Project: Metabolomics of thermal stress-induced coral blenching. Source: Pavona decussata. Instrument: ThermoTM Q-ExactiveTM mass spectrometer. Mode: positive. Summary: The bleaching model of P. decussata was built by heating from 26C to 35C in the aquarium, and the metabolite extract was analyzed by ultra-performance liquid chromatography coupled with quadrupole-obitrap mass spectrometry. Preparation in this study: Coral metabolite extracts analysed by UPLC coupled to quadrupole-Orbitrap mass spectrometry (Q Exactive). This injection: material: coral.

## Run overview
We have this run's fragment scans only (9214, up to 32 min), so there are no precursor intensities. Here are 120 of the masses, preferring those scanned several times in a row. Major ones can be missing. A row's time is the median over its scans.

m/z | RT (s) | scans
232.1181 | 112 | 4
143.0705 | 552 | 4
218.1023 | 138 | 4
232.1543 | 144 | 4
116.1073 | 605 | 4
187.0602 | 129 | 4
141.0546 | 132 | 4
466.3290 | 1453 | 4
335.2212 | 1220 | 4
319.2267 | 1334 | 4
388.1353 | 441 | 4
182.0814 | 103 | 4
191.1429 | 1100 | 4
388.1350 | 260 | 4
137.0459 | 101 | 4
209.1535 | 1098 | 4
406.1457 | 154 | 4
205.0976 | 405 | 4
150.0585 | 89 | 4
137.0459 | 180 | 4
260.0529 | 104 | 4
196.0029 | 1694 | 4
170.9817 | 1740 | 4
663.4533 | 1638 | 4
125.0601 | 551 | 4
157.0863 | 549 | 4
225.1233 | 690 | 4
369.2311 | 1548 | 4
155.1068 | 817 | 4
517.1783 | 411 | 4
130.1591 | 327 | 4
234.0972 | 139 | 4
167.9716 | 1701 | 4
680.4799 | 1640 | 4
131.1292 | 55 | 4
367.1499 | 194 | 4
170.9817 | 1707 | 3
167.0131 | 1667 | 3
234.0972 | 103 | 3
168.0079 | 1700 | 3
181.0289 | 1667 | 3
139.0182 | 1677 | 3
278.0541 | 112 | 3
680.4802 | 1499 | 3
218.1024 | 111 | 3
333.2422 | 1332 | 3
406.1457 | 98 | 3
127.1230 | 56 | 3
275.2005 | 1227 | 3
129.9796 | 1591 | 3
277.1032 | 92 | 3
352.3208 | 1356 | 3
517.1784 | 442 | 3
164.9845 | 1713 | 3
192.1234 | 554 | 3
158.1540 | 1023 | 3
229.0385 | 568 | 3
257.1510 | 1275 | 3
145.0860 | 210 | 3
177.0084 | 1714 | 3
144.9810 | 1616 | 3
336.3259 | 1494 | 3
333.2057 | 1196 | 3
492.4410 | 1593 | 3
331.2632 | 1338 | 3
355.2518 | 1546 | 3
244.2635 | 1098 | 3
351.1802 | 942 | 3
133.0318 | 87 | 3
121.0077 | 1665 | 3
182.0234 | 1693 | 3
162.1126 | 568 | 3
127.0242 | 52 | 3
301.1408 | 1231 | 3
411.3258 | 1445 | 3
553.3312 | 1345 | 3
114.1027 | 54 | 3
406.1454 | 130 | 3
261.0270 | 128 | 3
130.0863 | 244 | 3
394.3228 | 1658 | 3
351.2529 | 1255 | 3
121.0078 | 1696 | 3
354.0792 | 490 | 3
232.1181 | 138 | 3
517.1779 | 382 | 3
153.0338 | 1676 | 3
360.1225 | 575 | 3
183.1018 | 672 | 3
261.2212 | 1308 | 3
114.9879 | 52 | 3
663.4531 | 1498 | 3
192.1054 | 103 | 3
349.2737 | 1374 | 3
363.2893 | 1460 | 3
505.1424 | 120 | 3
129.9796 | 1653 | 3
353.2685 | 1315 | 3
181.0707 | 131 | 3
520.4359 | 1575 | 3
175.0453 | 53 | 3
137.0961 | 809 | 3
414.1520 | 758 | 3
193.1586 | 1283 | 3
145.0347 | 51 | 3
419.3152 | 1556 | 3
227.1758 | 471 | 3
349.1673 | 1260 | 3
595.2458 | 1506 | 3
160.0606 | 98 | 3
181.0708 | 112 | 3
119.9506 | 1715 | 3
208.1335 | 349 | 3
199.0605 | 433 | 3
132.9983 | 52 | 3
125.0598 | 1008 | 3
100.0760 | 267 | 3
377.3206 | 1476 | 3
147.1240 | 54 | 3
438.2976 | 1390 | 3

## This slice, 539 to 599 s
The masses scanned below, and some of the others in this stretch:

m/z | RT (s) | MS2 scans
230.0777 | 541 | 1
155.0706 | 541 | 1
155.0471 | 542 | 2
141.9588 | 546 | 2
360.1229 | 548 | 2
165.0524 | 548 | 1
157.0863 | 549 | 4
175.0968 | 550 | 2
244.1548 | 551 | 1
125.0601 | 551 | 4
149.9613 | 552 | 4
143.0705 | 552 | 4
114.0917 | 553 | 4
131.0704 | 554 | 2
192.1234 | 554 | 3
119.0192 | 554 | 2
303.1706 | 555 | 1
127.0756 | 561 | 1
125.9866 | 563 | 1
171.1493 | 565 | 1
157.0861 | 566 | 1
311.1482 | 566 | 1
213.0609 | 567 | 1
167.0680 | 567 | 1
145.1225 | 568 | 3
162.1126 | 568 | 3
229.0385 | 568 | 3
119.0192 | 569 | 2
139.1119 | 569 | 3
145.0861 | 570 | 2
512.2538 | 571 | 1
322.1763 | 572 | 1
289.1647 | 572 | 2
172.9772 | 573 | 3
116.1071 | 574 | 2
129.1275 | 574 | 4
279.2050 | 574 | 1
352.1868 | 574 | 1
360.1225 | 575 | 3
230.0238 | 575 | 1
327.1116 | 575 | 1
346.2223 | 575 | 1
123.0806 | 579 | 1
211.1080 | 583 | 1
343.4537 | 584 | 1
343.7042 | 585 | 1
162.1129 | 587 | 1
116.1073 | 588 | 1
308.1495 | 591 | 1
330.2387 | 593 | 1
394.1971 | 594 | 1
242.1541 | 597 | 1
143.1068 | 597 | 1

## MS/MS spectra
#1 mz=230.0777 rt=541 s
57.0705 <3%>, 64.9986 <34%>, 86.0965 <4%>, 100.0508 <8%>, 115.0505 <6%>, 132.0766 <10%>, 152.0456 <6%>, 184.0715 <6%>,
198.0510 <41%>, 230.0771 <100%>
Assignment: Tentative composition C8H12N3O5+. (p = 0.60).
Peak assignments: m/z 230.0771 C8H12N3O5+ (precursor); m/z 198.0510 C7H8N3O4+ (CH4O lost); m/z 184.0715 C7H10N3O3+ (CH2O2 lost); m/z 152.0456 C6H6N3O2+ (C2H6O3 lost); m/z 132.0766 C4H10N3O2+ (C4H2O3 lost); m/z 115.0505 C4H7N2O2+ (C4H5NO3 lost); m/z 100.0508 C3H6N3O+ (C5H6O4 lost); m/z 86.0965 C5H12N+ (C3N2O5 lost); m/z 57.0705 C4H9+ (C4H3N3O5 lost)

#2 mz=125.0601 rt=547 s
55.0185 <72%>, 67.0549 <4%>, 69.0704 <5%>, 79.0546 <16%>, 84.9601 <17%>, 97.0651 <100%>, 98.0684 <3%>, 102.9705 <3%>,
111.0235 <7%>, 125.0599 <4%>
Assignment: The ion is C7H9O2+. (p = 0.94).
Peak assignments: m/z 125.0599 C7H9O2+ (precursor); m/z 97.0651 C6H9O+ (CO lost); m/z 79.0546 C6H7+ (CH2O2 lost); m/z 69.0704 C5H9+ (C2O2 lost); m/z 55.0185 C3H3O+ (C4H6O lost)

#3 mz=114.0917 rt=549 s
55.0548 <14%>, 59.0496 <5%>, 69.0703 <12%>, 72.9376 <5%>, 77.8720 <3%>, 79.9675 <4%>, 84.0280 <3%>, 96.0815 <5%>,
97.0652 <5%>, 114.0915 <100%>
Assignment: Ion C6H12NO+, likely [M+H]+ of C6H11NO; structure open. (p = 0.95).
Structure candidates for C6H11NO [M+H]+, most likely first: Caprolactam, OC1=NCCCCC1, p=0.22; other, p=0.78
Peak assignments: m/z 114.0915 C6H12NO+ (precursor); m/z 97.0652 C6H9O+ (NH3 lost); m/z 96.0815 C6H10N+ (H2O lost); m/z 69.0703 C5H9+ (CH3NO lost); m/z 59.0496 C3H7O+ (C3H5N lost); m/z 55.0548 C4H7+ (C2H5NO lost)

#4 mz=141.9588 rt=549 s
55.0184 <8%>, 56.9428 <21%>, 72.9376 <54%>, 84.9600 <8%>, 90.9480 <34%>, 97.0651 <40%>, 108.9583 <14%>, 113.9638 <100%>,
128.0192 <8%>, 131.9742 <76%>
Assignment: Probably not a sample metabolite as such: iron adduct ion, FeC3H4NO2+. (p = 0.97)

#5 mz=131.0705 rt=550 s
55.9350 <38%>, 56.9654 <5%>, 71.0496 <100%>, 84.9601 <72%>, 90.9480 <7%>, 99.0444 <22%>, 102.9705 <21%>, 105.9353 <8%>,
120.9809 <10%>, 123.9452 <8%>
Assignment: Tentative composition C6H11O3+. Much of the strong signal is not assigned to this ion.

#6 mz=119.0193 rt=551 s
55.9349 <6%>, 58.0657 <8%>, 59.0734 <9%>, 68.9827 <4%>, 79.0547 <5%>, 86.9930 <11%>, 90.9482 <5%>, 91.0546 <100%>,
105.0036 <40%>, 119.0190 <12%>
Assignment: Probably not a sample metabolite as such: magnesium adduct ion, MgC2H7O4+. (p = 0.75)

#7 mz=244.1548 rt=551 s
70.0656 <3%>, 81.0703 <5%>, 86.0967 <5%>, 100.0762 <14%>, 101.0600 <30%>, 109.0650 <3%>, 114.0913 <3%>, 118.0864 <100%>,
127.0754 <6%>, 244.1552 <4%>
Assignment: The ion is best explained as C12H22NO4+.
Peak assignments: m/z 244.1552 C12H22NO4+ (precursor); m/z 127.0754 C7H11O2+ (C5H11NO2 lost); m/z 118.0864 C5H12NO2+ (C7H10O2 lost); m/z 101.0600 C5H9O2+ (C7H13NO2 lost); m/z 100.0762 C5H10NO+ (C7H12O3 lost); m/z 86.0967 C5H12N+ (C7H10O4 lost); m/z 81.0703 C6H9+ (C6H13NO4 lost)

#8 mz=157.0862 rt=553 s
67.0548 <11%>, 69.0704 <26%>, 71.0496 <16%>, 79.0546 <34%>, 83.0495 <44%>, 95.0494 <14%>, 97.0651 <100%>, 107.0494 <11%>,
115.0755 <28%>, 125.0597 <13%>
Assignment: The ion is C8H13O3+. (p = 1.00).
Peak assignments: m/z 125.0597 C7H9O2+ (CH4O lost); m/z 115.0755 C6H11O2+ (C2H2O lost); m/z 107.0494 C7H7O+; m/z 97.0651 C6H9O+ (C2H4O2 lost); m/z 95.0494 C6H7O+ (C2H6O2 lost); m/z 83.0495 C5H7O+ (C3H6O2 lost); m/z 79.0546 C6H7+ (C2H6O3 lost); m/z 71.0496 C4H7O+ (C4H6O2 lost); m/z 69.0704 C5H9+ (C3H4O3 lost); m/z 67.0548 C5H7+ (C3H6O3 lost)

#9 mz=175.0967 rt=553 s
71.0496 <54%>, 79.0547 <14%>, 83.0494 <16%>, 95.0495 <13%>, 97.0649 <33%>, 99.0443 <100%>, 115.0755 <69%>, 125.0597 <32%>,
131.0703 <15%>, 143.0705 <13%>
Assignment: The ion is C8H15O4+. (p = 1.00).
Peak assignments: m/z 143.0705 C7H11O3+ (CH4O lost); m/z 131.0703 C6H11O3+ (C2H4O lost); m/z 125.0597 C7H9O2+; m/z 115.0755 C6H11O2+ (C2H4O2 lost); m/z 99.0443 C5H7O2+ (C3H8O2 lost); m/z 97.0649 C6H9O+ (C2H6O3 lost); m/z 95.0495 C6H7O+; m/z 83.0494 C5H7O+ (C3H8O3 lost); m/z 79.0547 C6H7+; m/z 71.0496 C4H7O+ (C4H8O3 lost)

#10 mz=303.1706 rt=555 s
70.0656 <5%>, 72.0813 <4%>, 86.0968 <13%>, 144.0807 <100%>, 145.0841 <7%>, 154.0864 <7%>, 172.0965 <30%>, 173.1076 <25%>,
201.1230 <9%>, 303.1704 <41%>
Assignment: Candidate ion formulas, none certain: C17H23N2O3+, score 0.89. The first would be C17H22N2O3 as [M+H]+. Under C17H23N2O3+: assigned ions: 201.1230 C9H17N2O3+, 173.1076 C11H13N2+, 172.0965 C8H14NO3+, 154.0864 C8H12NO2+, 144.0807 C10H10N+, 86.0968 C5H12N+, 72.0813 C4H10N+, 70.0656 C4H8N+. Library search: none. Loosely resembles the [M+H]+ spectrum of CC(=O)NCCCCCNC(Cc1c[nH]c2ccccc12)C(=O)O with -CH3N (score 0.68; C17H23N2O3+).

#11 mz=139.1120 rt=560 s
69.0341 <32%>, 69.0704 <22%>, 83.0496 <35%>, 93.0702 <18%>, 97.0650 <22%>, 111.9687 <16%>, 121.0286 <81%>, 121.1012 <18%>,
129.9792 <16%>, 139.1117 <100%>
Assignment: The ion is C9H15O+. (p = 1.00).
Peak assignments: m/z 139.1117 C9H15O+ (precursor); m/z 121.1012 C9H13+ (H2O lost); m/z 97.0650 C6H9O+ (C3H6 lost); m/z 93.0702 C7H9+ (C2H6O lost); m/z 83.0496 C5H7O+ (C4H8 lost); m/z 69.0704 C5H9+ (C4H6O lost); m/z 69.0341 C4H5O+ (C5H10 lost)

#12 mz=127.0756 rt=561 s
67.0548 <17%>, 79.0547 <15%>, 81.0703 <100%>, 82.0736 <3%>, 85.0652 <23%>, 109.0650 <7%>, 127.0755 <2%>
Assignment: The ion is C7H11O2+. (p = 1.00).
Peak assignments: m/z 127.0755 C7H11O2+ (precursor); m/z 109.0650 C7H9O+ (H2O lost); m/z 85.0652 C5H9O+ (C2H2O lost); m/z 81.0703 C6H9+ (CH2O2 lost); m/z 79.0547 C6H7+ (CH4O2 lost); m/z 67.0548 C5H7+ (C2H4O2 lost)

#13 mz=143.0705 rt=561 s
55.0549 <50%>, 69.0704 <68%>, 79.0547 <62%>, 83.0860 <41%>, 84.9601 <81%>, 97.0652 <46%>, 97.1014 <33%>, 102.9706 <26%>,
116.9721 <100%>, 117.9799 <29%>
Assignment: Ion C7H11O3+, likely [M+H]+ of C7H10O3; structure open. (p = 0.92).
Structure candidates for C7H10O3 [M+H]+, most likely first: 5-Ethyl-3-hydroxy-4-methyl-2(5H)-furanone, (+)-, CCC1OC(=O)C(O)=C1C, p=0.14; other, p=0.86
Peak assignments: m/z 97.0652 C6H9O+ (CH2O2 lost); m/z 79.0547 C6H7+ (CH2O2 + H2O lost); m/z 69.0704 C5H9+ (C2H2O3 lost); m/z 55.0549 C4H7+ (C3H4O3 lost)

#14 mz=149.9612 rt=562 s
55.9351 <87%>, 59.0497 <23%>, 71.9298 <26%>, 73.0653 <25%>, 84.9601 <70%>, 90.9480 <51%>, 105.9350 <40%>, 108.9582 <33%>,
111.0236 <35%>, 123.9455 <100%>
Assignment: Reads as inorganic or metal-containing ion. (p = 0.80)

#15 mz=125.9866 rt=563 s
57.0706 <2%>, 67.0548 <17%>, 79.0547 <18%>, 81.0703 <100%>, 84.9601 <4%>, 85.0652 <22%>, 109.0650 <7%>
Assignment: Probably not a sample metabolite as such: calcium adduct ion, CaC3H4NO2+. (p = 0.67)

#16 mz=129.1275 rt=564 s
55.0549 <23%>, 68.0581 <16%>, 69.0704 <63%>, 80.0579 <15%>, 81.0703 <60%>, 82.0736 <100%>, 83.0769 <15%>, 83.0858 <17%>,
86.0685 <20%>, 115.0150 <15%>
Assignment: Ion C8H17O+, likely [M+H]+ of C8H16O; structure open. (p = 0.95).
Structure candidates for C8H16O [M+H]+, most likely first: 1-Octen-3-ol, C=CC(O)CCCCC, p=0.27; 2-methylhept-3-en-2-ol, CCCC=CC(C)(C)O, p=0.05; 2-Octen-4-ol, CC=CC(O)CCCC, p=0.03; other, p=0.65
Peak assignments: m/z 83.0858 C6H11+ (C2H6O lost); m/z 81.0703 C6H9+; m/z 69.0704 C5H9+ (C3H8O lost); m/z 55.0549 C4H7+ (C4H10O lost)

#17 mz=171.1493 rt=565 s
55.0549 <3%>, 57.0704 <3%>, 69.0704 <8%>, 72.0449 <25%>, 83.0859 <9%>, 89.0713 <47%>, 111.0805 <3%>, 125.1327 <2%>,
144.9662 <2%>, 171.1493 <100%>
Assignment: [M+H]+ of C9H18N2O; best candidate, uncertain: 3-Cyclohexyl-1,1-dimethylurea, CN(C)C(=O)NC1CCCCC1. (p = 0.62).
Structure candidates for C9H18N2O [M+H]+, most likely first: 3-Cyclohexyl-1,1-dimethylurea, CN(C)C(=O)NC1CCCCC1, p=0.62; other, p=0.38
Peak assignments: m/z 171.1493 C9H19N2O+ (precursor); m/z 111.0805 C7H11O+ (C2H8N2 lost); m/z 89.0713 C3H9N2O+ (C6H10 lost); m/z 83.0859 C6H11+ (C3H8N2O lost); m/z 72.0449 C3H6NO+ (C6H13N lost); m/z 69.0704 C5H9+ (C4H10N2O lost); m/z 57.0704 C4H9+ (C5H10N2O lost); m/z 55.0549 C4H7+ (C5H12N2O lost)

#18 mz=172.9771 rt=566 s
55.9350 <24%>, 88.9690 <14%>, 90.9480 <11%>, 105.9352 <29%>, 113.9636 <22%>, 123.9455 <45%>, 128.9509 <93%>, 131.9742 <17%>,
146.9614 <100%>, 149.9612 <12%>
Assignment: Reads as inorganic or metal-containing ion. (p = 0.80)

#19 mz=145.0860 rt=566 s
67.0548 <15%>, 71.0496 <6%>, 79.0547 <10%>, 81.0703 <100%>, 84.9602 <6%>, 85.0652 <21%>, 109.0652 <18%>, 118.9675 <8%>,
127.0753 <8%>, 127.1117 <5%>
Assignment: Ion C7H13O3+, likely [M+H]+ of C7H12O3; structure open. (p = 0.96).
Peak assignments: m/z 127.0753 C7H11O2+ (H2O lost); m/z 109.0652 C7H9O+ (2 H2O lost); m/z 85.0652 C5H9O+ (C2H4O2 lost); m/z 81.0703 C6H9+ (CH2O2 + H2O lost); m/z 79.0547 C6H7+; m/z 71.0496 C4H7O+ (C3H6O2 lost); m/z 67.0548 C5H7+ (C2H6O3 lost)

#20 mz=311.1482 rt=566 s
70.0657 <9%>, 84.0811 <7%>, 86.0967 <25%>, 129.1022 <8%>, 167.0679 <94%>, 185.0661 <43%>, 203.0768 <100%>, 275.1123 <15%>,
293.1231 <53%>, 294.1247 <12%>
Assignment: By mass alone: 129.1022 C6H13N2O+, 86.0967 C5H12N+, 84.0811 C5H10N+, 70.0657 C4H8N+. No confident formula. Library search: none.

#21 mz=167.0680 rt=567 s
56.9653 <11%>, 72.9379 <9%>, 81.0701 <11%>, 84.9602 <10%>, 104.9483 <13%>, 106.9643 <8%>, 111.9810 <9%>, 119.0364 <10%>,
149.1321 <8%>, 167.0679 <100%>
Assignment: Elutes with scan 19, and the two masses fit one molecule, C7H12O3, as [M+H]+ there and [M+Na]+ here. The ion is then C7H12NaO3+.

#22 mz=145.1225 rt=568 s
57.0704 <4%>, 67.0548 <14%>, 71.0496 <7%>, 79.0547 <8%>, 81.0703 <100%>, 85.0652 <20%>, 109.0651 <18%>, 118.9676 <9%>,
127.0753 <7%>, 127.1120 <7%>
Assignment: Ion C8H17O2+, likely [M+H]+ of C8H16O2; structure open. (p = 0.96).
Peak assignments: m/z 127.1120 C8H15O+ (H2O lost); m/z 85.0652 C5H9O+ (C3H8O lost); m/z 81.0703 C6H9+; m/z 79.0547 C6H7+; m/z 71.0496 C4H7O+ (C4H10O lost); m/z 67.0548 C5H7+; m/z 57.0704 C4H9+ (C4H8O2 lost)

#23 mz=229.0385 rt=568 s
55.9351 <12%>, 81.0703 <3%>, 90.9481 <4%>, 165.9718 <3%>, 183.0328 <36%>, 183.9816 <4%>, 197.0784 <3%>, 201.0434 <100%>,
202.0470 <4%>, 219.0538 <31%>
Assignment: Probably not a sample metabolite as such: iron adduct ion, FeC6H13N4O2+. (p = 0.62)

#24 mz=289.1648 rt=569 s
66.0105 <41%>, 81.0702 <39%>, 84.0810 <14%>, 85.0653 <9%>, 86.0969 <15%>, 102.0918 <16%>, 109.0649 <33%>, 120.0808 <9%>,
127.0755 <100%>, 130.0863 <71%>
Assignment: Appears at about the same time as scan 19, and the two masses fit one molecule, C7H12O3, as [M+H]+ there and [2M+H]+ here. From this scan alone: By mass alone: 130.0863 C6H12NO2+, 127.0755 C7H11O2+, 120.0808 C8H10N+, 109.0649 C7H9O+, 102.0918 C5H12NO+, 86.0969 C5H12N+, 85.0653 C5H9O+, 84.0810 C5H10N+, 81.0702 C6H9+. No confident formula. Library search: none.

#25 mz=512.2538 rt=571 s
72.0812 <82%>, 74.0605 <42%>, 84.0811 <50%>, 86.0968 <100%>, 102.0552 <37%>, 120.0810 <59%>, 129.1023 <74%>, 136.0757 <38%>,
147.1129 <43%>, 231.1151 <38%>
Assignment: By mass alone: 147.1129 C6H15N2O2+, 136.0757 C8H10NO+, 129.1023 C6H13N2O+, 120.0810 C8H10N+, 102.0552 C4H8NO2+, 86.0968 C5H12N+, 84.0811 C5H10N+, 74.0605 C3H8NO+, 72.0812 C4H10N+. Candidate ion formulas, none certain: C31H34N3O4+, score 0.22. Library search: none.

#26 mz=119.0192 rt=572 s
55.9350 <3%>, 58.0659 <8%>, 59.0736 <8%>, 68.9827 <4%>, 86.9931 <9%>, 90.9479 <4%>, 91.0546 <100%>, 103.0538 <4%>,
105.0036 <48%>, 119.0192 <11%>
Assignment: Probably not a sample metabolite as such: magnesium adduct ion, MgC2H7O4+. (p = 0.75)

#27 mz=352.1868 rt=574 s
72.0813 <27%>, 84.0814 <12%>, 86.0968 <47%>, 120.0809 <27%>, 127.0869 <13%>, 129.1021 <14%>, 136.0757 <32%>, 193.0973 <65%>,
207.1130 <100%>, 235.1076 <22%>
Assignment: Ion C17H26N3O5+, likely [M+H]+ of C17H25N3O5; structure open. (p = 0.96).
Peak assignments: m/z 235.1076 C12H15N2O3+ (C5H11NO2 lost); m/z 207.1130 C11H15N2O2+ (C6H11NO3 lost); m/z 193.0973 C10H13N2O2+ (C7H13NO3 lost); m/z 136.0757 C8H10NO+; m/z 129.1021 C6H13N2O+; m/z 127.0869 C6H11N2O+; m/z 120.0809 C8H10N+; m/z 86.0968 C5H12N+; m/z 84.0814 C5H10N+; m/z 72.0813 C4H10N+

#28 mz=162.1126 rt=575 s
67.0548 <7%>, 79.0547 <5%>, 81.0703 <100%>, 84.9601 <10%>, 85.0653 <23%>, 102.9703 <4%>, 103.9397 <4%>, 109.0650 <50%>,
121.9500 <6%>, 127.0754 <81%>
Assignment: Appears at about the same time as scan 19, and together they fit one molecule, C7H12O3, as [M+H]+ there and [M+NH4]+ here. The ion is then C7H16NO3+.
Structure candidates for C7H12O3 [M+NH4]+, most likely first: 5-(2-hydroxypropyl)oxolan-2-one, CC(O)CC1CCC(=O)O1, p=0.23; 4-hydroxy-6,6-dimethyloxan-2-one, CC1(C)CC(O)CC(=O)O1, p=0.04; other, p=0.73
Peak assignments: m/z 127.0754 C7H11O2+ (H2O + NH3 lost); m/z 109.0650 C7H9O+ (2 H2O + NH3 lost); m/z 85.0653 C5H9O+ (C2H7NO2 lost); m/z 81.0703 C6H9+; m/z 79.0547 C6H7+; m/z 67.0548 C5H7+

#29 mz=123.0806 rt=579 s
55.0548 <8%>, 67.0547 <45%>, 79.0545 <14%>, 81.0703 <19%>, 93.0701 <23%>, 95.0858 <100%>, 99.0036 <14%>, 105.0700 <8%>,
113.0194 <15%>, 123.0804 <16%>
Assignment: The ion is C8H11O+. (p = 1.00).
Peak assignments: m/z 123.0804 C8H11O+ (precursor); m/z 105.0700 C8H9+ (H2O lost); m/z 95.0858 C7H11+ (CO lost); m/z 93.0701 C7H9+ (CH2O lost); m/z 81.0703 C6H9+ (C2H2O lost); m/z 79.0545 C6H7+ (C2H4O lost); m/z 67.0547 C5H7+ (C3H4O lost); m/z 55.0548 C4H7+ (C4H4O lost)

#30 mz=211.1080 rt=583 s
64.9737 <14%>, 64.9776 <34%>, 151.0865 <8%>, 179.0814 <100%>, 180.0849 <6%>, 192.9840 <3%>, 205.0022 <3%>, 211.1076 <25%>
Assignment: Ion C10H15N2O3+, likely [M+H]+ of C10H14N2O3; structure open. (p = 0.76).
Peak assignments: m/z 211.1076 C10H15N2O3+ (precursor); m/z 179.0814 C9H11N2O2+ (CH4O lost); m/z 151.0865 C8H11N2O+ (C2H4O2 lost)

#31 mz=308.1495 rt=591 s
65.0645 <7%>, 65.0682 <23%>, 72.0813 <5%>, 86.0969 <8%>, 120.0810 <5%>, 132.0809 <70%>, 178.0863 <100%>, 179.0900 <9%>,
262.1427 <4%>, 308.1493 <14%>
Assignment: Ion C16H22NO5+, likely [M+H]+ of C16H21NO5; structure open. (p = 0.83).
Peak assignments: m/z 308.1493 C16H22NO5+ (precursor); m/z 178.0863 C10H12NO2+ (C6H10O3 lost); m/z 132.0809 C9H10N+ (C7H12O5 lost); m/z 120.0810 C8H10N+ (C8H12O5 lost); m/z 86.0969 C5H12N+; m/z 72.0813 C4H10N+

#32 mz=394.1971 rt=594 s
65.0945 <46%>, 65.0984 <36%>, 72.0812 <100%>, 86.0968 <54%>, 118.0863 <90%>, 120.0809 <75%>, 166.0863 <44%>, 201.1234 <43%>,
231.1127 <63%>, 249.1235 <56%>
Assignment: Ion C19H28N3O6+, likely [M+H]+ of C19H27N3O6; structure open. (p = 0.97). Class: Polypeptides.
Structure candidates for C19H27N3O6 [M+H]+, most likely first: Glu-Phe-Val, CC(C)C(NC(=O)C(Cc1ccccc1)NC(=O)C(N)CCC(=O)O)C(=O)O, p=0.49; other, p=0.51
Peak assignments: m/z 249.1235 C13H17N2O3+ (C6H11NO3 lost); m/z 231.1127 C13H15N2O2+ (C6H13NO4 lost); m/z 201.1234 C9H17N2O3+ (C10H11NO3 lost); m/z 166.0863 C9H12NO2+; m/z 120.0809 C8H10N+; m/z 118.0863 C5H12NO2+; m/z 86.0968 C5H12N+; m/z 72.0812 C4H10N+

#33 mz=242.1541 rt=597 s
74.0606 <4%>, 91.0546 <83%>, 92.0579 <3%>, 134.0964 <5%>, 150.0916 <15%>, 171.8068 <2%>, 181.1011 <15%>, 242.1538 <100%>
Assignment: The ion is C16H20NO+. (p = 1.00).
Peak assignments: m/z 242.1538 C16H20NO+ (precursor); m/z 181.1011 C14H13+ (C2H7NO lost); m/z 150.0916 C9H12NO+ (C7H8 lost); m/z 134.0964 C9H12N+ (C7H8O lost); m/z 91.0546 C7H7+ (C9H13NO lost); m/z 74.0606 C3H8NO+ (C13H12 lost)

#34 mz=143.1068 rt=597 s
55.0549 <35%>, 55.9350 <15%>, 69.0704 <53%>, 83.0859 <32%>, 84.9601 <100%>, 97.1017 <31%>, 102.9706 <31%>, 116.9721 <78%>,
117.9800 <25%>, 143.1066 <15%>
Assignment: Ion C8H15O2+, likely [M+H]+ of C8H14O2; structure open. Much of the strong signal is not assigned to this ion.

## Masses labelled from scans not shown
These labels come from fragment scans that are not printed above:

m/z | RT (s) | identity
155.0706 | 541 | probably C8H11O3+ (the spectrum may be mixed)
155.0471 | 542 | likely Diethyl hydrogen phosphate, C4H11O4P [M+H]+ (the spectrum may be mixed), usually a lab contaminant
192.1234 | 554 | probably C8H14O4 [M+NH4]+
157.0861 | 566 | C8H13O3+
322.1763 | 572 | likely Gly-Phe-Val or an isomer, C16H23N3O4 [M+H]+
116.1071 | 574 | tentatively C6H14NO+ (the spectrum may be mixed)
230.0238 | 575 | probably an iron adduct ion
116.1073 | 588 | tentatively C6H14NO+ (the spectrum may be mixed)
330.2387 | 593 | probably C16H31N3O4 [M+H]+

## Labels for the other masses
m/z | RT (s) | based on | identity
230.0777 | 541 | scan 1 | tentatively C8H12N3O5+
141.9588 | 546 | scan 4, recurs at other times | probably an iron adduct ion (perhaps background, or a peak's tail)
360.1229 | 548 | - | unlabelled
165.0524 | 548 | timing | probably [M+Na]+ of the molecule that gives 143.0705 (C7H10O3)
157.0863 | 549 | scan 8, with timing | probably [M+H-H2O]+ of the molecule that gives 192.1234 (C8H14O4)
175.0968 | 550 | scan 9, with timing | probably [M+H]+ of the molecule that gives 192.1234 (C8H14O4)
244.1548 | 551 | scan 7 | C12H22NO4+
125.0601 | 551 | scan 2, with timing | probably [M+H-H2O]+ of the molecule that gives 143.0705 (C7H10O3)
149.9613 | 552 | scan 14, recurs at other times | probably an inorganic or metal-containing ion (perhaps background, or a peak's tail)
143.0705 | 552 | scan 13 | probably C7H10O3 [M+H]+
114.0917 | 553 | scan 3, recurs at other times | probably C6H11NO [M+H]+ (perhaps background, or a peak's tail)
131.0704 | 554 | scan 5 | tentatively C6H11O3+ (the spectrum may be mixed)
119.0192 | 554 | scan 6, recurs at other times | probably a magnesium adduct ion (perhaps background, or a peak's tail)
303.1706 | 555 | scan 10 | unlabelled
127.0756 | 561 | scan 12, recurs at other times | C7H11O2+ (perhaps background, or a peak's tail)
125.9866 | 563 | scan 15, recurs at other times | probably a calcium adduct ion (perhaps background, or a peak's tail)
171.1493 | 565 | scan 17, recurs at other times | tentatively 3-Cyclohexyl-1,1-dimethylurea, C9H18N2O [M+H]+ (perhaps background, or a peak's tail)
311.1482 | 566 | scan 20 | unlabelled
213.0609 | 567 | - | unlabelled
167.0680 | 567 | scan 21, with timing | probably [M+Na]+ of the molecule that gives 145.0861 (C7H12O3)
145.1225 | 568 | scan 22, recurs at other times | probably C8H16O2 [M+H]+ (perhaps background, or a peak's tail)
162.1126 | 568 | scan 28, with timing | probably [M+NH4]+ of the molecule that gives 145.0861 (C7H12O3)
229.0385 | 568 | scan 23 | probably an iron adduct ion
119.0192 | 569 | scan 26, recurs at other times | probably a magnesium adduct ion (perhaps background, or a peak's tail)
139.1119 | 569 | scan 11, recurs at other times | C9H15O+ (perhaps background, or a peak's tail)
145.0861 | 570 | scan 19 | probably C7H12O3 [M+H]+
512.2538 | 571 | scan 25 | unlabelled
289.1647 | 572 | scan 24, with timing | probably [2M+H]+ of the molecule that gives 145.0861 (C7H12O3)
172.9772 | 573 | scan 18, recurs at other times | probably an inorganic or metal-containing ion (perhaps background, or a peak's tail)
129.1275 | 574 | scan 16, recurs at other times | probably C8H16O [M+H]+ (perhaps background, or a peak's tail)
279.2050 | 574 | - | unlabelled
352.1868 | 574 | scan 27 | probably C17H25N3O5 [M+H]+
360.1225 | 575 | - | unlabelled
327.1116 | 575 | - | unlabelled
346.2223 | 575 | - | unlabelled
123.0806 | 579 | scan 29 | C8H11O+
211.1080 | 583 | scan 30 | probably C10H14N2O3 [M+H]+
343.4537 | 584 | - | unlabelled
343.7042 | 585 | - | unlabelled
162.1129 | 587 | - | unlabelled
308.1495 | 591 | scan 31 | probably C16H21NO5 [M+H]+
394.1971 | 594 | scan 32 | probably C19H27N3O6 [M+H]+
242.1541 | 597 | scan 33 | C16H20NO+
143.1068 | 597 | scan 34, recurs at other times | probably C8H14O2 [M+H]+ (the spectrum may be mixed) (perhaps background, or a peak's tail)

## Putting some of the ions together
- At 552 s, 3 masses probably come from one molecule, C7H10O3: 143.0705 [M+H]+, 165.0524 [M+Na]+ and 125.0601 [M+H-H2O]+.
- At 554 s, 3 masses probably come from one molecule, C8H14O4: 192.1234 [M+NH4]+, 175.0968 [M+H]+ and 157.0863 [M+H-H2O]+.
- At 570 s, 4 masses probably come from one molecule, C7H12O3: 145.0861 [M+H]+, 167.0680 [M+Na]+, 162.1126 [M+NH4]+ and 289.1647 [2M+H]+.